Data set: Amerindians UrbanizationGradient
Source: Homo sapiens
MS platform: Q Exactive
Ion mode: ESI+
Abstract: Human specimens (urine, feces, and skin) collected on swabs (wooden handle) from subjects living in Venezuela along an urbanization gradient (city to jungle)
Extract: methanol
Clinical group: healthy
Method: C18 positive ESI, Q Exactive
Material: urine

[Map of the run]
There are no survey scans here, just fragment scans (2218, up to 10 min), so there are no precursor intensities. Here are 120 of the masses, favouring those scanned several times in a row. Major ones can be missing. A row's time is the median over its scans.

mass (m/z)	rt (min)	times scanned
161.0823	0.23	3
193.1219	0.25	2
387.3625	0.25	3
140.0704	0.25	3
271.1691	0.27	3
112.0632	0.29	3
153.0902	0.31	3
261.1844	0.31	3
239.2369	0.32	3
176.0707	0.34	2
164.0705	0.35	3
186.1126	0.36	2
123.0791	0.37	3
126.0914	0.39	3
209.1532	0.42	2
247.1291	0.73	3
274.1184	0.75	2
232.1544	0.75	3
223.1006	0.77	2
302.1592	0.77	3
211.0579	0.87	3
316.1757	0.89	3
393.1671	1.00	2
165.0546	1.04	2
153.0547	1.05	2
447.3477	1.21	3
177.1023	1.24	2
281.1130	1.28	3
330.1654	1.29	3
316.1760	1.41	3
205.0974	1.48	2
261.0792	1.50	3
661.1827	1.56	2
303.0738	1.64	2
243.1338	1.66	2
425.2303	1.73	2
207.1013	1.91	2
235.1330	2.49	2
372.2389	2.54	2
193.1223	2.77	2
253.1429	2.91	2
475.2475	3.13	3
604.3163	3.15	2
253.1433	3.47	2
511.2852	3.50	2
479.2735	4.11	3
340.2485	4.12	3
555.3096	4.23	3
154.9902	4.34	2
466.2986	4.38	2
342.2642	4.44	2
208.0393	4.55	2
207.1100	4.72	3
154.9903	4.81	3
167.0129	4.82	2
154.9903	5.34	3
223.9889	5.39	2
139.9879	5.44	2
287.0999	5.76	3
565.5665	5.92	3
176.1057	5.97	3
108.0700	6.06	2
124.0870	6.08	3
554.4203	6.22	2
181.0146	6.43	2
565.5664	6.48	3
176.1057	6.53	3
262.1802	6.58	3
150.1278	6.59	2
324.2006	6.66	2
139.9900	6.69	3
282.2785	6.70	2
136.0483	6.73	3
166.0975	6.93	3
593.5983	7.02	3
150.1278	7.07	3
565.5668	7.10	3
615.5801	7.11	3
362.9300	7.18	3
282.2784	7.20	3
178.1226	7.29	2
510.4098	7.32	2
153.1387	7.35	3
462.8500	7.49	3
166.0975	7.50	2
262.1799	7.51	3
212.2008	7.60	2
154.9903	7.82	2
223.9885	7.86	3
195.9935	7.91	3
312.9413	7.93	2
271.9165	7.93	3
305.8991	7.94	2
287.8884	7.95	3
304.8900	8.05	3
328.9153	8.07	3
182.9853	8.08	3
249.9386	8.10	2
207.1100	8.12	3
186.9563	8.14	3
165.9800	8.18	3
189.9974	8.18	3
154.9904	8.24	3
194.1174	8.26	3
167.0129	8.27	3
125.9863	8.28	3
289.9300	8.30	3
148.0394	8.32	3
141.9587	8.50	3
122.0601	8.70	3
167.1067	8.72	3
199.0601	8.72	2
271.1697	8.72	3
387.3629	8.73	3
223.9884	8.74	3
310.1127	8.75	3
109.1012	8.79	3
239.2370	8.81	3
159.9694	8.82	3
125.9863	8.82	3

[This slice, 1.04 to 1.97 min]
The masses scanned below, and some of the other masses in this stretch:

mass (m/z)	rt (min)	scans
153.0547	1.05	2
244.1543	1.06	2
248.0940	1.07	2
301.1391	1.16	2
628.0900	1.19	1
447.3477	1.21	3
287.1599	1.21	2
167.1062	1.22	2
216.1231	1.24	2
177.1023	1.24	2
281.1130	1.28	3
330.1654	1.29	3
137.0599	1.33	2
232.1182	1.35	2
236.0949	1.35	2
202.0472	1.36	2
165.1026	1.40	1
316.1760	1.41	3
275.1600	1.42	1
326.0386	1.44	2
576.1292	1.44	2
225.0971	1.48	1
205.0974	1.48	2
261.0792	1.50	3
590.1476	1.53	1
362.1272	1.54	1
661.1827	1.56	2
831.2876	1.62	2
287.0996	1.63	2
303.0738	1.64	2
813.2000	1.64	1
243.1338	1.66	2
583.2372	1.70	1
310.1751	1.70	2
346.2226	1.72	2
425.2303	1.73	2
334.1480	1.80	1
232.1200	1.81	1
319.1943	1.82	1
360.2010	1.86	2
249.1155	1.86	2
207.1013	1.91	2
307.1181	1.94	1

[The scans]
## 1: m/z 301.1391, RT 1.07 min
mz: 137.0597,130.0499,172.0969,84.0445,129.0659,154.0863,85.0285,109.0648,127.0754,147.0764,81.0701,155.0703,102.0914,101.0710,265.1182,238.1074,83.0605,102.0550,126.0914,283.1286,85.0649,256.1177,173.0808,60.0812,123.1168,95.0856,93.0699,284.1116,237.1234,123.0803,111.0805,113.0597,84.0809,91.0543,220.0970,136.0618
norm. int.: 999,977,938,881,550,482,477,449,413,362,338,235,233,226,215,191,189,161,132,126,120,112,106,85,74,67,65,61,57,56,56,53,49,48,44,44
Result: Likely formula C13H20N2O6 ([M+H]+, ion C13H21N2O6+). Confidence 0.94. Likely class: Carboxylic acids and derivatives.
Assigned peaks: 284.1116 C13H18NO6+ (loss of NH3); 283.1286 C13H19N2O5+ (loss of H2O); 265.1182 C13H17N2O4+ (loss of 2 H2O); 256.1177 C12H18NO5+ (loss of CH3NO); 238.1074 C12H16NO4+ (loss of CH5NO2); 237.1234 C12H17N2O3+ (loss of CH2O2 + H2O); 220.0970 C12H14NO3+; 173.0808 C8H13O4+ (loss of C5H8N2O2); 172.0969 C8H14NO3+ (loss of C5H7NO3); 155.0703 C8H11O3+ (loss of C5H10N2O3); 154.0863 C8H12NO2+ (loss of C5H9NO4); 147.0764 C5H11N2O3+ (loss of C8H10O3); 137.0597 C8H9O2+ (loss of C5H12N2O4); 130.0499 C5H8NO3+ (loss of C8H13NO3); 129.0659 C5H9N2O2+ (loss of C8H12O4); 127.0754 C7H11O2+ (loss of C6H10N2O4); 126.0914 C7H12NO+ (loss of C6H9NO5); 123.1168 C9H15+ (loss of C4H6N2O6); 123.0803 C8H11O+ (loss of C5H10N2O5); 113.0597 C6H9O2+ (loss of C7H12N2O4); 111.0805 C7H11O+ (loss of C6H10N2O5); 109.0648 C7H9O+ (loss of C6H12N2O5); 102.0914 C5H12NO+ (loss of C8H9NO5); 102.0550 C4H8NO2+ (loss of C9H13NO4); 101.0710 C4H9N2O+; 95.0856 C7H11+; 93.0699 C7H9+; 91.0543 C7H7+; 85.0649 C5H9O+; 85.0285 C4H5O2+; 84.0809 C5H10N+; 84.0445 C4H6NO+; 83.0605 C4H7N2+; 81.0701 C6H9+; 60.0812 C3H10N+

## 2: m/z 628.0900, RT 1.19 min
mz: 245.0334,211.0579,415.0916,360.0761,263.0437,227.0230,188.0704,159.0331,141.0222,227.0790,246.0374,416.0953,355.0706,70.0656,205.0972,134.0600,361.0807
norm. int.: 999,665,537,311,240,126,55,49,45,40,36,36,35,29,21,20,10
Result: Ranked ion formulas (unconfirmed): C24H26N3O13S2+, score 0.14.

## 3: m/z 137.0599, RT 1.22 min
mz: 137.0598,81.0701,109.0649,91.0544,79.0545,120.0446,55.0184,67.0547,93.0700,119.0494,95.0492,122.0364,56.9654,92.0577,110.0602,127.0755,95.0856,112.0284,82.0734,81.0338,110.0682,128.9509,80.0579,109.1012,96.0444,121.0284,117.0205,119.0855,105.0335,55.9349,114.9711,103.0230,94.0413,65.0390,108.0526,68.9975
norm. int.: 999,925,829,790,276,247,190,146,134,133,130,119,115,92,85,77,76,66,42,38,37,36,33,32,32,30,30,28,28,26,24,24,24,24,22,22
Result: The ion is C8H9O2+. Confidence 1.00.
Assigned peaks: 137.0598 precursor; 122.0364 C7H6O2+•; 119.0494 C8H7O+ (loss of H2O); 109.0649 C7H9O+ (loss of CO); 95.0492 C6H7O+ (loss of C2H2O); 93.0700 C7H9+ (loss of CO2); 91.0544 C7H7+ (loss of CH2O2); 81.0701 C6H9+ (loss of C2O2); 81.0338 C5H5O+ (loss of C3H4O); 79.0545 C6H7+ (loss of C2H2O2); 67.0547 C5H7+ (loss of C3H2O2); 55.0184 C3H3O+ (loss of C5H6O)

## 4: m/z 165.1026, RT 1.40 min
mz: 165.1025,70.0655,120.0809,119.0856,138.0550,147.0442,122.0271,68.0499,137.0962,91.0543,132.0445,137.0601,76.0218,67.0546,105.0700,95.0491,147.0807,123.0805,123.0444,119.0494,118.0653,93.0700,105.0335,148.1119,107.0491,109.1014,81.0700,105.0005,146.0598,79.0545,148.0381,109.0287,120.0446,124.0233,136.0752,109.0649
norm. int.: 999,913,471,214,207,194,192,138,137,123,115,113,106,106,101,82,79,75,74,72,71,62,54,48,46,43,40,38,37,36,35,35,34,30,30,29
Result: Likely formula C9H12N2O ([M+H]+, ion C9H13N2O+). Confidence 0.75.
Assigned peaks: 165.1025 precursor; 123.0805 C8H11O+ (loss of CH2N2); 120.0809 C8H10N+ (loss of CH3NO); 119.0494 C8H7O+ (loss of CH6N2); 118.0653 C8H8N+ (loss of CH5NO); 109.1014 C8H13+ (loss of CN2O); 107.0491 C7H7O+ (loss of C2H6N2); 105.0700 C8H9+ (loss of CH4N2O); 105.0335 C7H5O+ (loss of C2H8N2); 95.0491 C6H7O+ (loss of C3H6N2); 93.0700 C7H9+ (loss of C2H4N2O); 91.0543 C7H7+ (loss of C2H6N2O); 81.0700 C6H9+ (loss of C3H4N2O); 70.0655 C4H8N+ (loss of C5H5NO); 68.0499 C4H6N+ (loss of C5H7NO); 67.0546 C5H7+ (loss of C4H6N2O)

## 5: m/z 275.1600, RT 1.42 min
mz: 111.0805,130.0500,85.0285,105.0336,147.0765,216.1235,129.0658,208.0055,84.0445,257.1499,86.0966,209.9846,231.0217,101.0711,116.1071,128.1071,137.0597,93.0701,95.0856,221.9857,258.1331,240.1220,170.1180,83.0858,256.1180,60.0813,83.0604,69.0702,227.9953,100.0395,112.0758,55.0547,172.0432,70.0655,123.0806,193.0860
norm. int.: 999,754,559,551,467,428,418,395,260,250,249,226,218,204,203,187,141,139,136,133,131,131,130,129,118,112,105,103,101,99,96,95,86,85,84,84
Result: Likely formula C12H22N2O5 ([M+H]+, ion C12H23N2O5+). Confidence 0.84. Likely class: Carboxylic acids and derivatives.
Candidates for C12H22N2O5 [M+H]+, with the chance of each: 5-amino-2-(3-hydroxyheptanoylamino)-5-oxopentanoic acid, CCCCC(O)CC(=O)NC(CCC(N)=O)C(=O)O (in silico) 12%; N(2)-(3-hydroxy-3-methylhexanoyl)-glutamine, CCCC(C)(O)CC(=O)NC(CCC(N)=O)C(=O)O 7%; NC(=O)CCC(NC(=O)CCCCCCO)C(=O)O (in silico) 3%; something else 78%
Assigned peaks: 258.1331 C12H20NO5+ (loss of NH3); 257.1499 C12H21N2O4+ (loss of H2O); 240.1220 C12H18NO4+ (loss of H2O + NH3); 216.1235 C10H18NO4+ (loss of C2H5NO); 193.0860 C11H13O3+; 170.1180 C9H16NO2+ (loss of C3H7NO3); 147.0765 C5H11N2O3+ (loss of C7H12O2); 137.0597 C8H9O2+; 130.0500 C5H8NO3+ (loss of C7H15NO2); 129.0658 C5H9N2O2+ (loss of C7H14O3); 128.1071 C7H14NO+ (loss of C5H9NO4); 123.0806 C8H11O+ (loss of C4H12N2O4); 116.1071 C6H14NO+ (loss of C6H9NO4); 112.0758 C6H10NO+ (loss of C6H13NO4); 111.0805 C7H11O+ (loss of C5H12N2O4); 105.0336 C7H5O+; 101.0711 C4H9N2O+ (loss of C8H14O4); 100.0395 C4H6NO2+ (loss of C8H17NO3); 95.0856 C7H11+ (loss of C5H12N2O5); 93.0701 C7H9+ (loss of C5H14N2O5); 86.0966 C5H12N+ (loss of C7H11NO5); 85.0285 C4H5O2+ (loss of C8H18N2O3); 84.0445 C4H6NO+ (loss of C8H17NO4); 83.0858 C6H11+ (loss of C6H12N2O5); 83.0604 C4H7N2+ (loss of C8H16O5); 70.0655 C4H8N+; 69.0702 C5H9+; 60.0813 C3H10N+; 55.0547 C4H7+

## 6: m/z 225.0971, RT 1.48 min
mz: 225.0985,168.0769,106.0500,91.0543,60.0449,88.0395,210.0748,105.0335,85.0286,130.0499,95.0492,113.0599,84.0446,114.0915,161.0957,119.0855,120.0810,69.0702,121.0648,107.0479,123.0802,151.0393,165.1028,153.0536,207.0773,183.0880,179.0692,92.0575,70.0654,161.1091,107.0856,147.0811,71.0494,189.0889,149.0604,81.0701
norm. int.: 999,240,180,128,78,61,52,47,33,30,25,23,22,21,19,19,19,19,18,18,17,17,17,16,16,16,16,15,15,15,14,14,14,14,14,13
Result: Ranked ion formulas (unconfirmed): C9H13N4O3+, score 0.13. Fragments with one fitting formula: 130.0499 C5H8NO3+, 114.0915 C6H12NO+, 106.0500 C3H8NO3+, 88.0395 C3H6NO2+, 84.0446 C4H6NO+, 71.0494 C4H7O+, 70.0654 C4H8N+, 60.0449 C2H6NO+.

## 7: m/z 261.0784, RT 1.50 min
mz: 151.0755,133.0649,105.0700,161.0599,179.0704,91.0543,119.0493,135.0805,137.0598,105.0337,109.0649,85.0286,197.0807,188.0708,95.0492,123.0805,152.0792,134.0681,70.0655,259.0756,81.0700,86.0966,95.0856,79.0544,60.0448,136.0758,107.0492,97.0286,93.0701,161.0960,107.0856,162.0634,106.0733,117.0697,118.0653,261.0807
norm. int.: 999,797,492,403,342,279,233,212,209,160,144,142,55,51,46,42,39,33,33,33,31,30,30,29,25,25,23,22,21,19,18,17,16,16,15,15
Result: Ranked ion formulas (unconfirmed): C11H17O5S+, score 0.42. Fragments with one fitting formula: 109.0649 C7H9O+, 105.0700 C8H9+, 91.0543 C7H7+, 85.0286 C4H5O2+. Possible markers: 91.0543 (benzyl or tropylium).

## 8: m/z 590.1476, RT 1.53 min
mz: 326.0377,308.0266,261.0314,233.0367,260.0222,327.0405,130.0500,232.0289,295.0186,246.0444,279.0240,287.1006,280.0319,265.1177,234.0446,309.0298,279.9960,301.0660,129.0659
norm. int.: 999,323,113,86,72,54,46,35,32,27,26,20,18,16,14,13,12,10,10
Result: Ranked ion formulas (unconfirmed): C22H28N3O16+, score 0.17.

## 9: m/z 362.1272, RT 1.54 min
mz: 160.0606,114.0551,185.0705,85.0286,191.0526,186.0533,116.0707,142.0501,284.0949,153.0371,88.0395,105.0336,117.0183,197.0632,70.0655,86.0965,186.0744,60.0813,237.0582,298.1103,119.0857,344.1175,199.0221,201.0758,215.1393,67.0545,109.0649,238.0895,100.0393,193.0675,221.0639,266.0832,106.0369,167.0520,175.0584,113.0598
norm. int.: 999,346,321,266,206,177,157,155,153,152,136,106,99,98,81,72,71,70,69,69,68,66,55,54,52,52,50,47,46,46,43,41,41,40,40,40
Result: Fragments with one fitting formula: 142.0501 C6H8NO3+, 119.0857 C9H11+, 116.0707 C5H10NO2+, 114.0551 C5H8NO2+, 109.0649 C7H9O+, 88.0395 C3H6NO2+, 86.0965 C5H12N+, 85.0286 C4H5O2+, 70.0655 C4H8N+, 67.0545 C5H7+, 60.0813 C3H10N+. Possible markers: 85.0286 (the acylcarnitine marker).

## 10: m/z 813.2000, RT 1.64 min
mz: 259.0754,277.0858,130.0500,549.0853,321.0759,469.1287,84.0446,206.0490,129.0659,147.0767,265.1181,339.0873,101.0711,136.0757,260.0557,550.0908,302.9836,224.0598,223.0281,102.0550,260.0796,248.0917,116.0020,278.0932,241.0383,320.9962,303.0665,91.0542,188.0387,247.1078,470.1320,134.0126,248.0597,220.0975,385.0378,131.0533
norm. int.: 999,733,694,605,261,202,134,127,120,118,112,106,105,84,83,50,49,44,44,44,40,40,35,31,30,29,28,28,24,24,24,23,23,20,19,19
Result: Fragments with one fitting formula: 147.0767 C5H11N2O3+, 130.0500 C5H8NO3+, 129.0659 C5H9N2O2+, 101.0711 C4H9N2O+, 84.0446 C4H6NO+.

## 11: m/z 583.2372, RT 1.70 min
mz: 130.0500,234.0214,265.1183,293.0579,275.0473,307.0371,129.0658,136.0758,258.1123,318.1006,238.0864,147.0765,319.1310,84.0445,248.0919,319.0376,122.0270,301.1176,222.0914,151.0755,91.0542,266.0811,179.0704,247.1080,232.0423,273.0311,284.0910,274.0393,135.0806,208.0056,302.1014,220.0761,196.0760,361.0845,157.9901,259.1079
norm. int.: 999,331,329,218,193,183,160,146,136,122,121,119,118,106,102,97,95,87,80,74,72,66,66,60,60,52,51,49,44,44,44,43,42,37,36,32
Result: Fragments with one fitting formula: 147.0765 C5H11N2O3+, 130.0500 C5H8NO3+, 129.0658 C5H9N2O2+, 91.0542 C7H7+, 84.0445 C4H6NO+.

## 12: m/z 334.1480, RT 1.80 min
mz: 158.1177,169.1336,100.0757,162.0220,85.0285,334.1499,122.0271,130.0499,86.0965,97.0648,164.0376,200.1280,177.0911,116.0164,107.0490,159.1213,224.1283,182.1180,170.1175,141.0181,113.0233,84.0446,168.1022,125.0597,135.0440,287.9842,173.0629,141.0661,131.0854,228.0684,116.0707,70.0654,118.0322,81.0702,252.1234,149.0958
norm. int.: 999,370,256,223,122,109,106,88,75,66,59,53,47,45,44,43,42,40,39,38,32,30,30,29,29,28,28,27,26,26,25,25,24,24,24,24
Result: Likely formula C14H23NO8 ([M+H]+, ion C14H24NO8+). Confidence 0.82.
Assigned peaks: 334.1499 precursor; 224.1283 C12H18NO3+ (loss of C2H6O5); 200.1280 C10H18NO3+ (loss of C4H6O5); 182.1180 C10H16NO2+ (loss of C4H8O6); 177.0911 C11H13O2+; 158.1177 C8H16NO2+ (loss of C6H8O6); 130.0499 C5H8NO3+; 107.0490 C7H7O+; 100.0757 C5H10NO+; 97.0648 C6H9O+; 86.0965 C5H12N+; 85.0285 C4H5O2+

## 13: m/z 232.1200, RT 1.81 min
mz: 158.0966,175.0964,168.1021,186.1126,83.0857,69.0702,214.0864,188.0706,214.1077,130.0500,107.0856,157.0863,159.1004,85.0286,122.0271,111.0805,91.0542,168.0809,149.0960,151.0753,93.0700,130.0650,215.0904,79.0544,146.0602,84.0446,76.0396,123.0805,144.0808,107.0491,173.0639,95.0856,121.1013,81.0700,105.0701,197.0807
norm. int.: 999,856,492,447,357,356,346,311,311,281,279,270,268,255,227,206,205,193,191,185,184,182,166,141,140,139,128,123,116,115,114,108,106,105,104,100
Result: Fragments with one fitting formula: 158.0966 C11H12N+, 157.0863 C8H13O3+, 130.0500 C5H8NO3+, 123.0805 C8H11O+, 121.1013 C9H13+, 107.0856 C8H11+, 95.0856 C7H11+, 93.0700 C7H9+, 85.0286 C4H5O2+, 84.0446 C4H6NO+, 83.0857 C6H11+, 81.0700 C6H9+, 79.0544 C6H7+, 76.0396 C2H6NO2+, 69.0702 C5H9+.

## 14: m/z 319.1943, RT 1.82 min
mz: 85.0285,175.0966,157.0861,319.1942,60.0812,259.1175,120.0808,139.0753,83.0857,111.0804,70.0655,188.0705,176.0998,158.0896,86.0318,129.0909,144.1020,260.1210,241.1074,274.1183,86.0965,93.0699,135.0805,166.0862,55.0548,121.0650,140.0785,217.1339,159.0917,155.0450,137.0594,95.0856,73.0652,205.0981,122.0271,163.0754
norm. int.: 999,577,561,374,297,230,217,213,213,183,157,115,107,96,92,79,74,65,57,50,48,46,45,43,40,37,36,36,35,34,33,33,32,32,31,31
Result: Tentative composition C15H28NO6+. What was isolated is the M+1 isotope of that ion. Confidence 0.71.

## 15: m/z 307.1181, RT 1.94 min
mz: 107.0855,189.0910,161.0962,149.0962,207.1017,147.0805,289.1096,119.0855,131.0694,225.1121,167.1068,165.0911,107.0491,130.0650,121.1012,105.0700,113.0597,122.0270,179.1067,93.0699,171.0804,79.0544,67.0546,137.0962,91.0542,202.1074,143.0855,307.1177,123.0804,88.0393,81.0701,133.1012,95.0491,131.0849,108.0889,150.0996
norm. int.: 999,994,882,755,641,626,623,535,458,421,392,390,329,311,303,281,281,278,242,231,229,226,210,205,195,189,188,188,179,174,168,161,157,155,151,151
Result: Tentative composition C16H19O6+. Confidence 0.74.
Assigned peaks: 307.1177 precursor; 225.1121 C12H17O4+ (loss of C4H2O2); 207.1017 C12H15O3+ (loss of C4H4O3); 189.0910 C12H13O2+ (loss of C4H6O4); 179.1067 C11H15O2+ (loss of C5H4O4); 171.0804 C12H11O+ (loss of C4H8O5); 167.1068 C10H15O2+ (loss of C6H4O4); 165.0911 C10H13O2+ (loss of C6H6O4); 161.0962 C11H13O+ (loss of C5H6O5); 149.0962 C10H13O+ (loss of C6H6O5); 147.0805 C10H11O+ (loss of C6H8O5); 143.0855 C11H11+ (loss of C5H8O6); 137.0962 C9H13O+ (loss of C7H6O5); 133.1012 C10H13+ (loss of C6H6O6); 131.0849 C10H11+ (loss of C6H8O6); 131.0694 C6H11O3+ (loss of C10H8O3); 123.0804 C8H11O+ (loss of C8H8O5); 121.1012 C9H13+ (loss of C7H6O6); 119.0855 C9H11+ (loss of C7H8O6); 113.0597 C6H9O2+ (loss of C10H10O4); 107.0855 C8H11+; 107.0491 C7H7O+; 105.0700 C8H9+; 95.0491 C6H7O+; 93.0699 C7H9+; 91.0542 C7H7+; 81.0701 C6H9+; 79.0544 C6H7+; 67.0546 C5H7+

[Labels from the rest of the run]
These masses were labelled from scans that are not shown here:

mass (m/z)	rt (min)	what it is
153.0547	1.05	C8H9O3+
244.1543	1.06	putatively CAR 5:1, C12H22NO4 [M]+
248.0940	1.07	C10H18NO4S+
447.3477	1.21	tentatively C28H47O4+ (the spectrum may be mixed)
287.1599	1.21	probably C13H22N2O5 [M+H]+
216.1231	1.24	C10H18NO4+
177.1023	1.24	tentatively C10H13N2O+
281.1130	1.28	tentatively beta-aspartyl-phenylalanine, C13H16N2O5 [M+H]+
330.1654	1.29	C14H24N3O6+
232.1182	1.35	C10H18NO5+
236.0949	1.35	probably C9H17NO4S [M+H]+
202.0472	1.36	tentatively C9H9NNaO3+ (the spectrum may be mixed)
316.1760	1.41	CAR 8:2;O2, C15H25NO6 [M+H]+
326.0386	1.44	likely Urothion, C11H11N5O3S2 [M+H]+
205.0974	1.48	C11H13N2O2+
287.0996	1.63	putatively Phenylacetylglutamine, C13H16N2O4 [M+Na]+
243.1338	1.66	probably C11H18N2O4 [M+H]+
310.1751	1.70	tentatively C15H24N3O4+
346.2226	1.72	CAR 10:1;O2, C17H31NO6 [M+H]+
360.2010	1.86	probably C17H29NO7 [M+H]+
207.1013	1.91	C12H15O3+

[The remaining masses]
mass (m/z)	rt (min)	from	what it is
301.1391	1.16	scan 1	probably C13H20N2O6 [M+H]+
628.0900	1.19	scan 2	unknown
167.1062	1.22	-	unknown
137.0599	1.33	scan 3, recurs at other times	C8H9O2+ (perhaps background, or a peak's tail)
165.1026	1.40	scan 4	probably C9H12N2O [M+H]+
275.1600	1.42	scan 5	probably C12H22N2O5 [M+H]+
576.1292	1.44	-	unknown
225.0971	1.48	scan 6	unknown
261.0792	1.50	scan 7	unknown
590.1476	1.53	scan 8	unknown
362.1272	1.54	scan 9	unknown
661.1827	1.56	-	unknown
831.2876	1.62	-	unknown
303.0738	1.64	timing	probably [M+K]+ of the molecule that gives 287.0996 (putatively Phenylacetylglutamine)
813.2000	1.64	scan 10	unknown
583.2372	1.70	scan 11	unknown
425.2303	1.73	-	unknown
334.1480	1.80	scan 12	probably C14H23NO8 [M+H]+
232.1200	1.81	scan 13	unknown
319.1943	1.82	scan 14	perhaps an isotope peak of C15H28NO6+
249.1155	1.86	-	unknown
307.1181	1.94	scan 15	tentatively C16H19O6+

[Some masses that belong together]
- At 1.63 min, 2 masses probably come from one molecule, putatively Phenylacetylglutamine (C13H16N2O4): 287.0996 [M+Na]+ and 303.0738 [M+K]+.